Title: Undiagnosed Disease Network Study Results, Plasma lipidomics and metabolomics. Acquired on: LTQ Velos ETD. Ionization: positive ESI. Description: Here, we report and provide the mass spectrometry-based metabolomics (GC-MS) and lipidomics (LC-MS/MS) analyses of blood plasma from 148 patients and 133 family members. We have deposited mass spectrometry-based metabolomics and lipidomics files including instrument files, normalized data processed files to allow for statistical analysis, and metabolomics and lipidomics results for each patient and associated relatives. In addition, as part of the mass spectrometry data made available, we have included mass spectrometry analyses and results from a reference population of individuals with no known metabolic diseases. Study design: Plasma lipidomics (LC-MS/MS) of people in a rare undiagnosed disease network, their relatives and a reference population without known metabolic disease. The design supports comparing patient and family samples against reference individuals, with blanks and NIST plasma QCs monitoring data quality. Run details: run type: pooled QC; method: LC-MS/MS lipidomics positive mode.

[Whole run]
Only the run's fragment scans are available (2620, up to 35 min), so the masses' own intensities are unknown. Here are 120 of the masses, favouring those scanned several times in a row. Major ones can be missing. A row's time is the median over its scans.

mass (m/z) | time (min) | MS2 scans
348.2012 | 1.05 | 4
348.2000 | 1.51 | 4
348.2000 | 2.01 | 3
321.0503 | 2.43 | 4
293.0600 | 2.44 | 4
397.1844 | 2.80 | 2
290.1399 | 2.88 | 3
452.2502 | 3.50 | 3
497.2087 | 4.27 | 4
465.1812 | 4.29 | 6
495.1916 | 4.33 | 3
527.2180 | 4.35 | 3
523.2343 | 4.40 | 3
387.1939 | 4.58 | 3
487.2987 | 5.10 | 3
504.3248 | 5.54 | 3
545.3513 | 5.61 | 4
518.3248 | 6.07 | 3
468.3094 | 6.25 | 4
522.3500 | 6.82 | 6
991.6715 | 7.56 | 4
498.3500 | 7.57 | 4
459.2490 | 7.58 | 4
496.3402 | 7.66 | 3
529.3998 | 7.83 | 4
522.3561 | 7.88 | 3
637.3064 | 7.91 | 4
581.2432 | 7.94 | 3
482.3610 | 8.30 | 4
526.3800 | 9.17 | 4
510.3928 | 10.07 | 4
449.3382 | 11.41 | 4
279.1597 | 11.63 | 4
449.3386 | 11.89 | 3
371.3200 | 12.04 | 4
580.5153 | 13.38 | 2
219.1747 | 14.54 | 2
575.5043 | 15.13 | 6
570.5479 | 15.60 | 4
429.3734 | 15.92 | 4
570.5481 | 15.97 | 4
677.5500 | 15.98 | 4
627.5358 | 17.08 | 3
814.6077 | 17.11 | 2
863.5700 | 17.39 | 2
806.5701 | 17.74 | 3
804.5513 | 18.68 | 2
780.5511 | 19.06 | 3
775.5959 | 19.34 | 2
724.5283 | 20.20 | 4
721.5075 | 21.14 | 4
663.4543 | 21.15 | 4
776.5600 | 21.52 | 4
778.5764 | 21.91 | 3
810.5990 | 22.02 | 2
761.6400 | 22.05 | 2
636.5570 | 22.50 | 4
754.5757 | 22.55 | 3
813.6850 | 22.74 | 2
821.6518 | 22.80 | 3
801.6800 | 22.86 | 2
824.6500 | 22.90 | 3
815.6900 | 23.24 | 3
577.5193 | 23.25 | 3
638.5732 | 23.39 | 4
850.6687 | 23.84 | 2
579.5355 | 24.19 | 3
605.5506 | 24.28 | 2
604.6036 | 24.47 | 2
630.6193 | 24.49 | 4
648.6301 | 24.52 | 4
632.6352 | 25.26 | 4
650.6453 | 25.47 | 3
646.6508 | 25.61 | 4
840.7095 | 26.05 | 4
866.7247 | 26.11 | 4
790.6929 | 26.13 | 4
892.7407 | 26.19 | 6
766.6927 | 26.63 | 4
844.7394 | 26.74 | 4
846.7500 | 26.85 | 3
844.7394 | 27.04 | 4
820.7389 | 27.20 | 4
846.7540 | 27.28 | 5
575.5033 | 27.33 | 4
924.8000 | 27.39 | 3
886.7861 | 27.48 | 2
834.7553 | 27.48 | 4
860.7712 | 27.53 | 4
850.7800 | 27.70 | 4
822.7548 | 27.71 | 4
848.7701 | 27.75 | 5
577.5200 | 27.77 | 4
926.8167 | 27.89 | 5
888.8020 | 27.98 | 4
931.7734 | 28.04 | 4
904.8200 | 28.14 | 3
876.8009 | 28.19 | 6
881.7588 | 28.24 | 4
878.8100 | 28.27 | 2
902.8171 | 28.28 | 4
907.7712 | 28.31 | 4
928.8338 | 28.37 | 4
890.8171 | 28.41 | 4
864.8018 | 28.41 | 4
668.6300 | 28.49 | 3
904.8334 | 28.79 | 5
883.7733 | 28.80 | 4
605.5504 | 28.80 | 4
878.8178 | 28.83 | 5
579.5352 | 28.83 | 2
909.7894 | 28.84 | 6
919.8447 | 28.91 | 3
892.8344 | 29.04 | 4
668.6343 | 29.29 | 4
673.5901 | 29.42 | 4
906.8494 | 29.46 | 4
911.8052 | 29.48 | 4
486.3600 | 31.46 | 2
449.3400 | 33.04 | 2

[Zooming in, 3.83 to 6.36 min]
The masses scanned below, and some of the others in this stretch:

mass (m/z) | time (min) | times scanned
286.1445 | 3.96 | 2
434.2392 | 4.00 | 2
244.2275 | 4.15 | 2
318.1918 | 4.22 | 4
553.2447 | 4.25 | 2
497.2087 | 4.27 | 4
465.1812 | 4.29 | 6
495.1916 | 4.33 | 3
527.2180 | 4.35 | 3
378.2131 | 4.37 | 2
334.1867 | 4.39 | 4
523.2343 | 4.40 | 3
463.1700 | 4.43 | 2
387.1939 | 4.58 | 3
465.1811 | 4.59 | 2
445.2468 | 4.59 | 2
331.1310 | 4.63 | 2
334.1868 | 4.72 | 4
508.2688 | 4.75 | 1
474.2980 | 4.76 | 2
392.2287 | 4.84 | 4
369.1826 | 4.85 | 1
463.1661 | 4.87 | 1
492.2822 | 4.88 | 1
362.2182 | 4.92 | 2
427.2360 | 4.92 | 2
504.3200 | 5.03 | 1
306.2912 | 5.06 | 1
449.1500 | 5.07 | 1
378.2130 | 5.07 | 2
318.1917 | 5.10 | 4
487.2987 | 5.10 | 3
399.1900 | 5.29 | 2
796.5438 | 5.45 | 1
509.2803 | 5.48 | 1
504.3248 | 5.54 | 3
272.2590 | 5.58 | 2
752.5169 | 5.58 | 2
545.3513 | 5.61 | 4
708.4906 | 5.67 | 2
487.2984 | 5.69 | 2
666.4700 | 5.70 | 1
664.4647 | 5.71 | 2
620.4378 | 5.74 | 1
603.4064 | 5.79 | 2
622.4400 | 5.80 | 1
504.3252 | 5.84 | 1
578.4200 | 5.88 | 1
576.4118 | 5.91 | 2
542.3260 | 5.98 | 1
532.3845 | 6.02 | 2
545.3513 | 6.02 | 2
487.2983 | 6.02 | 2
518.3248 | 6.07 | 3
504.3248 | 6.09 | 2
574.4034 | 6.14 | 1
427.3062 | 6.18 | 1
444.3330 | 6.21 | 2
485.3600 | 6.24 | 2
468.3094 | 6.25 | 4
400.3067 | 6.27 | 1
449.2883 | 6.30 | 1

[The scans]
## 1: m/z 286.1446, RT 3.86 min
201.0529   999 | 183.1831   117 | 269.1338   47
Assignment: Tentative composition C17H20NO3+.

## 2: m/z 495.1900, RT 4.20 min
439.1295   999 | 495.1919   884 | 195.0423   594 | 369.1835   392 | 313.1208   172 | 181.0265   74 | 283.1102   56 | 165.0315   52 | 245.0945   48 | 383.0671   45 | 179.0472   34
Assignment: Neutral losses: C4H8 to 439.1295. Ranked ion formulas (unconfirmed): C21H37O9P2+, score 0.42. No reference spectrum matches.

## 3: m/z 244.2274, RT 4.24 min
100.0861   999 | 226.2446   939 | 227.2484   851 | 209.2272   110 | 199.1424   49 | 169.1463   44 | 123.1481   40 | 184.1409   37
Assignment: Tentative composition C14H30NO2+. Much of the strong signal is not assigned to this ion.

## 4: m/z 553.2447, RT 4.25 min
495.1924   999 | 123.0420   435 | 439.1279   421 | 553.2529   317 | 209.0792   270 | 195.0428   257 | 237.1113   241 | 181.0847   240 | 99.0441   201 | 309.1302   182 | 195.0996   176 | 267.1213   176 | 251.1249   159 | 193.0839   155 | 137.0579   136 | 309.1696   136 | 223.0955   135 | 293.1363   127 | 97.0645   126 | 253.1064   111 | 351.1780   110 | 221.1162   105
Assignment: Fragments with one fitting formula: 99.0441 C5H7O2+. No formula scored well. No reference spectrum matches.

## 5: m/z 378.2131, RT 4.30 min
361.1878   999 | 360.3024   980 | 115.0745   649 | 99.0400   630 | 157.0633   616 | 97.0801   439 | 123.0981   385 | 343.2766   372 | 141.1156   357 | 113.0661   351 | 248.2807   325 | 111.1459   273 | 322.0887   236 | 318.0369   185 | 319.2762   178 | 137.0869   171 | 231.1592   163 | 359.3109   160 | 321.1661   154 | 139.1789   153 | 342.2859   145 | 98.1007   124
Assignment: Tentative composition C17H32NO8+. A better scan would help confirm this. Much of the strong signal is not assigned to this ion.

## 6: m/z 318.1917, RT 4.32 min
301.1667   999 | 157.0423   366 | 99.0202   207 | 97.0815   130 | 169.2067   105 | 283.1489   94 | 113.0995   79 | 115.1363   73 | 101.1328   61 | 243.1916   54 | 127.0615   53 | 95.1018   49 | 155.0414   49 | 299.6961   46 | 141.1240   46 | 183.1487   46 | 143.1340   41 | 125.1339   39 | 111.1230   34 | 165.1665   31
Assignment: Composition C15H28NO6+; not identified further. A better scan would help confirm this.

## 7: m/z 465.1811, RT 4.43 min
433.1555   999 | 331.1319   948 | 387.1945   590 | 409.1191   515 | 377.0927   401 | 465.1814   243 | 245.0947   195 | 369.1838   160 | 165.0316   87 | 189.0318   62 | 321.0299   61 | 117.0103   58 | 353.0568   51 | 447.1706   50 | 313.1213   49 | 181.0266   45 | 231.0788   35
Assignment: Neutral losses: CH4O to 433.1555, C4H8 to 409.1191. Ranked ion formulas (unconfirmed): C20H35O8P2+, score 0.58. The first would be C20H34O8P2 as [M+H]+. If C20H35O8P2+: peaks explained: 447.1706 C20H33O7P2+, 433.1555 C19H31O7P2+, 409.1191 C16H27O8P2+, 377.0927 C15H23O7P2+, 369.1838 C19H30O5P+, 353.0568 C12H19O8P2+, 321.0299 C11H15O7P2+, 313.1213 C15H22O5P+, 245.0947 C11H18O4P+, 189.0318 C7H10O4P+, 181.0266 C5H10O5P+, 165.0316 C5H10O4P+. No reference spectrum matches.

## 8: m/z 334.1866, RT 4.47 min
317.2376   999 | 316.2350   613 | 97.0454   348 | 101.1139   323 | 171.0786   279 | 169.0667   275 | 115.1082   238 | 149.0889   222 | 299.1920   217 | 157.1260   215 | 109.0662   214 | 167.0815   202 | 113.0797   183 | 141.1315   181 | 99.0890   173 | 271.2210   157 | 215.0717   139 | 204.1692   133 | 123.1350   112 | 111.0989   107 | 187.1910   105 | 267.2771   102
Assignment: Composition C15H28NO7+; not identified further. A better scan would help confirm this. Much of the strong signal is not assigned to this ion.

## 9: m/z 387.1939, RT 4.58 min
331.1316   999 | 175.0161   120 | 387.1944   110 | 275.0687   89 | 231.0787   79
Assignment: Tentative composition C22H23N6O+. May be an in-source fragment. Estimated probability 0.68.
Annotated peaks: m/z 331.1316 C18H15N6O+ (loss of C4H8); m/z 387.1944 precursor

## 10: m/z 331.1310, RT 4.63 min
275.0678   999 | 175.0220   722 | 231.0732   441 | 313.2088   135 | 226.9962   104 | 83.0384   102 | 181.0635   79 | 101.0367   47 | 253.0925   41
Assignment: Tentative composition C18H15N6O+. May be an in-source fragment. Much of the strong signal is not assigned to this ion.

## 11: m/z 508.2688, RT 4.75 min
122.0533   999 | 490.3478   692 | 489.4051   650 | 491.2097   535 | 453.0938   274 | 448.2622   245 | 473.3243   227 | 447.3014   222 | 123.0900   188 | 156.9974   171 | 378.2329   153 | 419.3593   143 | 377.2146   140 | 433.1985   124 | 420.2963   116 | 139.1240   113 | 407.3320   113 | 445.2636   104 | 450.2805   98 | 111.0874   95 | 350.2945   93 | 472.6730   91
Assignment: Fragments with one fitting formula: 139.1240 C8H15N2+. No formula scored well. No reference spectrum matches.

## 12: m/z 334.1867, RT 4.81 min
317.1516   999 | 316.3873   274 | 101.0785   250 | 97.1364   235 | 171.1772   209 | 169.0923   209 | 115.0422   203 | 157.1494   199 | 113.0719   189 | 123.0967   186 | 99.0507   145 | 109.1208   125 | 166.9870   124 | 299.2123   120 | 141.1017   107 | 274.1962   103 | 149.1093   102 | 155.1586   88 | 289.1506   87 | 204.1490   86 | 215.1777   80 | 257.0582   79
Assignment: Composition C15H28NO7+; not identified further. A better scan would help confirm this. Much of the strong signal is not assigned to this ion.

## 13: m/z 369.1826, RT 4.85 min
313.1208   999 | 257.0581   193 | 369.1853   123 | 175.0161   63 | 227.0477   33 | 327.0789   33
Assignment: Tentative composition C21H25N2O4+. A better scan would help confirm this.

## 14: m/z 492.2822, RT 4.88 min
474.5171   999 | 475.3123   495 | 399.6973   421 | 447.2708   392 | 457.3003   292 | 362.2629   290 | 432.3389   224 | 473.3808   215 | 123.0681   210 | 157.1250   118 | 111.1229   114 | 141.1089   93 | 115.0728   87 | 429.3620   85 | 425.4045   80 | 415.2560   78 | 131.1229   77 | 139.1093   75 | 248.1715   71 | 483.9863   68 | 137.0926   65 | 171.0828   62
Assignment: Tentative composition C23H42NO10+. A better scan would help confirm this. Much of the strong signal is not assigned to this ion.

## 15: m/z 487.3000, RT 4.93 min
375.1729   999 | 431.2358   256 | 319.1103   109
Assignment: Tentatively CC(C)(C)c1cc2c(c(C(C)(C)C)c1)OP(=O)(O)Oc1c(cc(C(C)(C)C)cc1C(C)(C)C)C2 (C29H43O4P, [M+H]+). Estimated probability 0.52.
Possible structures for C29H43O4P [M+H]+ (probability): CC(C)(C)c1cc2c(c(C(C)(C)C)c1)OP(=O)(O)Oc1c(cc(C(C)(C)C)cc1C(C)(C)C)C2, p=0.52; CC(C)(C)c1ccc2c(C(C)(C)C)c1Cc1c(C(C)(C)C)ccc(c1C(C)(C)C)OP(=O)(O)O2, p=0.04; COP1(=O)Oc2c(cc(C(C)(C)C)cc2C(C)(C)C)-c2cc(C(C)(C)C)cc(C(C)(C)C)c2O1, p=0.04; CC(C)(C)c1cc2c(c(C(C)(C)C)c1)Cc1c(cc(C(C)(C)C)cc1C(C)(C)C)OP(=O)(O)O2, p=0.04; other, p=0.36
Annotated peaks: m/z 319.1103 C17H20O4P+ (loss of C12H24); m/z 375.1729 C21H28O4P+ (loss of C8H16); m/z 431.2358 C25H36O4P+ (loss of C4H8)

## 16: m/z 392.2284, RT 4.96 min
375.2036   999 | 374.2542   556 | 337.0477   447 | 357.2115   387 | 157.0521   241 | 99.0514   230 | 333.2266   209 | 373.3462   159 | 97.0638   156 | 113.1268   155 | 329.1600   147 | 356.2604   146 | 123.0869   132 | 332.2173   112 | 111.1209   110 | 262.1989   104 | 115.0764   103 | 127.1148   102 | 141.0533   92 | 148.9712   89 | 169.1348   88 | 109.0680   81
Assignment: Tentative composition C18H34NO8+. A better scan would help confirm this.

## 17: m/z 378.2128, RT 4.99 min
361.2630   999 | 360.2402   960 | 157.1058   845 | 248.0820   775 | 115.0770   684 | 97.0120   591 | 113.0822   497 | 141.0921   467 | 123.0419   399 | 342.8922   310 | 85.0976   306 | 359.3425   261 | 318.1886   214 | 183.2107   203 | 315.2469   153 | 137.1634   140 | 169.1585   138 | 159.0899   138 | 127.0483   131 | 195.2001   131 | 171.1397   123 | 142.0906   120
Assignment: Tentative composition C17H32NO8+. A better scan would help confirm this. Much of the strong signal is not assigned to this ion.

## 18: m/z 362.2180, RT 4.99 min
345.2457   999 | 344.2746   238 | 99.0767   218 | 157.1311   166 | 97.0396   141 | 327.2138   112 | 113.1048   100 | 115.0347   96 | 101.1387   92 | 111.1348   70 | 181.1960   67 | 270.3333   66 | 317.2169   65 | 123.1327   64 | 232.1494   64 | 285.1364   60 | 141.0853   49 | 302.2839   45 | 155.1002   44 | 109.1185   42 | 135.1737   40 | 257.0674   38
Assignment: Composition C17H32NO7+; not identified further. A better scan would help confirm this. Much of the strong signal is not assigned to this ion.

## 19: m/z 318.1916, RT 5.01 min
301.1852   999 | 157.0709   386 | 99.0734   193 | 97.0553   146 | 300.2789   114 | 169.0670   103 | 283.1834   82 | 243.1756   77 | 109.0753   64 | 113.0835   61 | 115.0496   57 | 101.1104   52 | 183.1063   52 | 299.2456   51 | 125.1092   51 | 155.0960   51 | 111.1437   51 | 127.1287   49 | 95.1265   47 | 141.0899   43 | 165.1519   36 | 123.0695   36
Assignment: Composition C15H28NO6+; not identified further. A better scan would help confirm this. Much of the strong signal is not assigned to this ion.

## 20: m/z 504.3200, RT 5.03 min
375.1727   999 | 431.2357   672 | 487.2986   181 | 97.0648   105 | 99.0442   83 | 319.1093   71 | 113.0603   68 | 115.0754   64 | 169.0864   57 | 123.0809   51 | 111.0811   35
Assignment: Fragments with one fitting formula: 123.0809 C8H11O+, 115.0754 C6H11O2+, 113.0603 C6H9O2+, 99.0442 C5H7O2+, 97.0648 C6H9O+. No formula scored well. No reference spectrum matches.

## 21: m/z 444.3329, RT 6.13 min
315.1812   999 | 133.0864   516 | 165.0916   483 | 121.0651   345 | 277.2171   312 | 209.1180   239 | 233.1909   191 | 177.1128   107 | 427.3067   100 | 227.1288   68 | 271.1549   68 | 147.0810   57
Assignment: [M+NH4]+ of C24H42O6, probably CC(C)(C)CC(C)(C)c1ccc(OCCOCCOCCOCCOCCO)cc1. Estimated probability 0.71.
Possible structures for C24H42O6 [M+NH4]+ (probability): CC(C)(C)CC(C)(C)c1ccc(OCCOCCOCCOCCOCCO)cc1, p=0.71; CCCCCC(C)(C)c1ccc(OCCOCCOCCOCCOCCO)cc1, p=0.04; other, p=0.25
Annotated peaks: m/z 121.0651 C8H9O+; m/z 147.0810 C10H11O+; m/z 165.0916 C10H13O2+; m/z 209.1180 C12H17O3+; m/z 227.1288 C12H19O4+; m/z 233.1909 C16H25O+; m/z 271.1549 C14H23O5+ (loss of C10H23NO); m/z 315.1812 C16H27O6+ (loss of C8H19N); m/z 427.3067 C24H43O6+ (loss of NH3)

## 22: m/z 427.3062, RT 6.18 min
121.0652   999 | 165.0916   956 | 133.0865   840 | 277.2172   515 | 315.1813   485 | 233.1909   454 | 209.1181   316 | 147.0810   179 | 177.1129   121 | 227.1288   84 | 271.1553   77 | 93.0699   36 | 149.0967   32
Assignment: Elutes with scan 21, and together they fit one molecule, C24H42O6, as [M+NH4]+ there and [M+H]+ here. Tentatively CC(C)(C)CC(C)(C)c1ccc(OCCOCCOCCOCCOCCO)cc1 (C24H42O6, [M+H]+). Estimated probability 0.69.
Possible structures for C24H42O6 [M+H]+ (probability): CC(C)(C)CC(C)(C)c1ccc(OCCOCCOCCOCCOCCO)cc1, p=0.69; CCCCCC(C)(C)c1ccc(OCCOCCOCCOCCOCCO)cc1, p=0.04; other, p=0.27
Annotated peaks: m/z 121.0652 C8H9O+; m/z 147.0810 C10H11O+; m/z 165.0916 C10H13O2+; m/z 209.1181 C12H17O3+; m/z 227.1288 C12H19O4+; m/z 233.1909 C16H25O+ (loss of C8H18O5); m/z 271.1553 C14H23O5+ (loss of C10H20O); m/z 277.2172 C18H29O2+ (loss of C6H14O4); m/z 315.1813 C16H27O6+ (loss of C8H16)

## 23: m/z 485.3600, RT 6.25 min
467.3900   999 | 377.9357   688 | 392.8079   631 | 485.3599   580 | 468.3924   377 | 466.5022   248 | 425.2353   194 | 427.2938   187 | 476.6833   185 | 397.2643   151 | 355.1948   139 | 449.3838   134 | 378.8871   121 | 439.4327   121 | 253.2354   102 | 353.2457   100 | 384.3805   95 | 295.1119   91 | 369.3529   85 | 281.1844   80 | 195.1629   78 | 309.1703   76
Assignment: Tentative composition C26H49N2O6+. This ion alone may not settle the call. Much of the strong signal is not assigned to this ion.

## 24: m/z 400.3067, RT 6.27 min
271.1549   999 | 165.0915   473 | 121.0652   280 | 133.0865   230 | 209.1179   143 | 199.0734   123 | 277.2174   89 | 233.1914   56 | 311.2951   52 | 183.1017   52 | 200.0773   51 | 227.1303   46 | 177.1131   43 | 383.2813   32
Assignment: [M+NH4]+ of C22H38O5, probably Triton X-45(n=4), CC(C)(C)CC(C)(C)c1ccc(OCCOCCOCCOCCO)cc1. Estimated probability 0.73.
Possible structures for C22H38O5 [M+NH4]+ (probability): Triton X-45(n=4), CC(C)(C)CC(C)(C)c1ccc(OCCOCCOCCOCCO)cc1, p=0.73; CCCCCC(C)(C)c1ccc(OCCOCCOCCOCCO)cc1, p=0.04; other, p=0.23
Annotated peaks: m/z 121.0652 C8H9O+; m/z 165.0915 C10H13O2+; m/z 183.1017 C10H15O3+; m/z 209.1179 C12H17O3+; m/z 271.1549 C14H23O5+ (loss of C8H19N); m/z 311.2951 C20H39O2+ (loss of C2H3NO3)

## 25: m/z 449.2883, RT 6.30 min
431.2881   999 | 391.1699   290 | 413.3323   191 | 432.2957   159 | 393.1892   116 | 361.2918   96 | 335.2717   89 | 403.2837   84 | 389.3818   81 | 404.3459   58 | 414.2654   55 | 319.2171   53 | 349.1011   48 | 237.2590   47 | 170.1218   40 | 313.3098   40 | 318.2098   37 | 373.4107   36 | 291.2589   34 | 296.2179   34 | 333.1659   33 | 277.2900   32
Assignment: Composition C24H42NaO6+; not identified further. This ion alone may not settle the call.

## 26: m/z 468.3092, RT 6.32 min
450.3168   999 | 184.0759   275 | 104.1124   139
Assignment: Composition C22H47NO7P+; not identified further. Much of the strong signal is not assigned to this ion.

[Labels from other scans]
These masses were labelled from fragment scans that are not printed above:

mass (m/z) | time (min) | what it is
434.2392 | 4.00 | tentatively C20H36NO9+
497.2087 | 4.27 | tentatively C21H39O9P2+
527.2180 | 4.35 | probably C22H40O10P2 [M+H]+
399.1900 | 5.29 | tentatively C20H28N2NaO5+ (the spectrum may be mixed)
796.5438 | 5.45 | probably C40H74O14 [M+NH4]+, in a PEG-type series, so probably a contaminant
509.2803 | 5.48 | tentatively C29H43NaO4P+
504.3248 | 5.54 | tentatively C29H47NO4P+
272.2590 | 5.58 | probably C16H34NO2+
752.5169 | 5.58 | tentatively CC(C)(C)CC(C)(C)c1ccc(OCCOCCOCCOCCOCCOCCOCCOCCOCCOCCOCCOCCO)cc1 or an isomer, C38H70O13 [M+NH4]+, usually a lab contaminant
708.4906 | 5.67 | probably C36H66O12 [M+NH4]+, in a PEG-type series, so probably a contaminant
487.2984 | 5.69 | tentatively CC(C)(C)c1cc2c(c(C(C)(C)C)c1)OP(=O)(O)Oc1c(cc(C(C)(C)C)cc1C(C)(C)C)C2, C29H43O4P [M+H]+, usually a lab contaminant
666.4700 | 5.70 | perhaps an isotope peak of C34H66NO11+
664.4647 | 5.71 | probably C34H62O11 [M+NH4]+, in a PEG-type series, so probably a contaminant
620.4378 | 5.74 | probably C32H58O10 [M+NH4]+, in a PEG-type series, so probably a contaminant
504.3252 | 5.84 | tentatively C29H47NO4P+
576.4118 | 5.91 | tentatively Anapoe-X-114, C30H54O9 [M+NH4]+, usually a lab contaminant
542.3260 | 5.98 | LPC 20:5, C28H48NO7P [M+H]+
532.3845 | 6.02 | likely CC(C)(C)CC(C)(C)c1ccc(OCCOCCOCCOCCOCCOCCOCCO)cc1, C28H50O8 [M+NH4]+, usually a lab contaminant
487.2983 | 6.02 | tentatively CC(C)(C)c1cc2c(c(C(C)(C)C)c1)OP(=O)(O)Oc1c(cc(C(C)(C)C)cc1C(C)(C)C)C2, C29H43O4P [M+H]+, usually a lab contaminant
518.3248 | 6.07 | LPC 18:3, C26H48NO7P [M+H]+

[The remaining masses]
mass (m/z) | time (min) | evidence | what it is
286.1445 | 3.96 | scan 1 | tentatively C17H20NO3+
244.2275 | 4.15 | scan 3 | tentatively C14H30NO2+ (the spectrum may be mixed)
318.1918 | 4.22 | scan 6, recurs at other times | probably C15H28NO6+ (perhaps background, or a peak's tail)
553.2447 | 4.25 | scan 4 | unlabelled
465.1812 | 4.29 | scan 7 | unlabelled
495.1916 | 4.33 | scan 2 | unlabelled
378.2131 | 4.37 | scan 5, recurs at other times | tentatively C17H32NO8+ (the spectrum may be mixed) (perhaps background, or a peak's tail)
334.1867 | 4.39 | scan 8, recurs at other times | probably C15H28NO7+ (the spectrum may be mixed) (perhaps background, or a peak's tail)
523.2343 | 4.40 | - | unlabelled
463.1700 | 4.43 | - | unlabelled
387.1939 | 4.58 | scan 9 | tentatively C22H23N6O+
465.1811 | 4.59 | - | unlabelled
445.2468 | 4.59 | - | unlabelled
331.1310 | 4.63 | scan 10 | tentatively C18H15N6O+ (the spectrum may be mixed)
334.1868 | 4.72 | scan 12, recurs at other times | probably C15H28NO7+ (the spectrum may be mixed) (perhaps background, or a peak's tail)
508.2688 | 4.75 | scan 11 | unlabelled
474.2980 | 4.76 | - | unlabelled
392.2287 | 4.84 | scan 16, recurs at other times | tentatively C18H34NO8+ (perhaps background, or a peak's tail)
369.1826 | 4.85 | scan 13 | tentatively C21H25N2O4+
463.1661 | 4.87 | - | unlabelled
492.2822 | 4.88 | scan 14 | tentatively C23H42NO10+ (the spectrum may be mixed)
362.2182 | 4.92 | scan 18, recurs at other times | probably C17H32NO7+ (the spectrum may be mixed) (perhaps background, or a peak's tail)
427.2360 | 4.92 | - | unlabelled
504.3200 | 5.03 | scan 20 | unlabelled
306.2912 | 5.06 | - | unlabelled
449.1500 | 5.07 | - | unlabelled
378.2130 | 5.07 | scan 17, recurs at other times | tentatively C17H32NO8+ (the spectrum may be mixed) (perhaps background, or a peak's tail)
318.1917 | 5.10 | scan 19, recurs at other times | probably C15H28NO6+ (the spectrum may be mixed) (perhaps background, or a peak's tail)
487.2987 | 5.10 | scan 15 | tentatively CC(C)(C)c1cc2c(c(C(C)(C)C)c1)OP(=O)(O)Oc1c(cc(C(C)(C)C)cc1C(C)(C)C)C2, C29H43O4P [M+H]+, usually a lab contaminant
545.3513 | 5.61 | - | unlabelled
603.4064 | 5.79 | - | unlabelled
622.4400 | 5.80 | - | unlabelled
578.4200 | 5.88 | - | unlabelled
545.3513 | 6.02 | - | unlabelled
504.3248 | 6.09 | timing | probably [M+NH4]+ of the molecule that gives 487.2983 (C29H43O4P), usually a lab contaminant
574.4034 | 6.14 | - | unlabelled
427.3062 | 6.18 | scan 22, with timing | probably [M+H]+ of the molecule that gives 444.3330 (likely CC(C)(C)CC(C)(C)c1ccc(OCCOCCOCCOCCOCCO)cc1), usually a lab contaminant
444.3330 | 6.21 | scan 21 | likely CC(C)(C)CC(C)(C)c1ccc(OCCOCCOCCOCCOCCO)cc1, C24H42O6 [M+NH4]+, usually a lab contaminant
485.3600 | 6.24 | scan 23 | tentatively C26H49N2O6+ (the spectrum may be mixed)
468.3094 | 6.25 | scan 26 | probably C22H47NO7P+ (the spectrum may be mixed)
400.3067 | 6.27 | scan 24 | likely Triton X-45(n=4), C22H38O5 [M+NH4]+, usually a lab contaminant
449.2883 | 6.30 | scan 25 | probably C24H42NaO6+

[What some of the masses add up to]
- At 6.02 min, 2 masses probably come from one molecule, tentatively CC(C)(C)c1cc2c(c(C(C)(C)C)c1)OP(=O)(O)Oc1c(cc(C(C)(C)C)cc1C(C)(C)C)C2 (C29H43O4P), usually a lab contaminant: 487.2983 [M+H]+ and 504.3248 [M+NH4]+.
- At 6.21 min, 2 masses probably come from one molecule, likely CC(C)(C)CC(C)(C)c1ccc(OCCOCCOCCOCCOCCO)cc1 (C24H42O6), usually a lab contaminant: 444.3330 [M+NH4]+ and 427.3062 [M+H]+.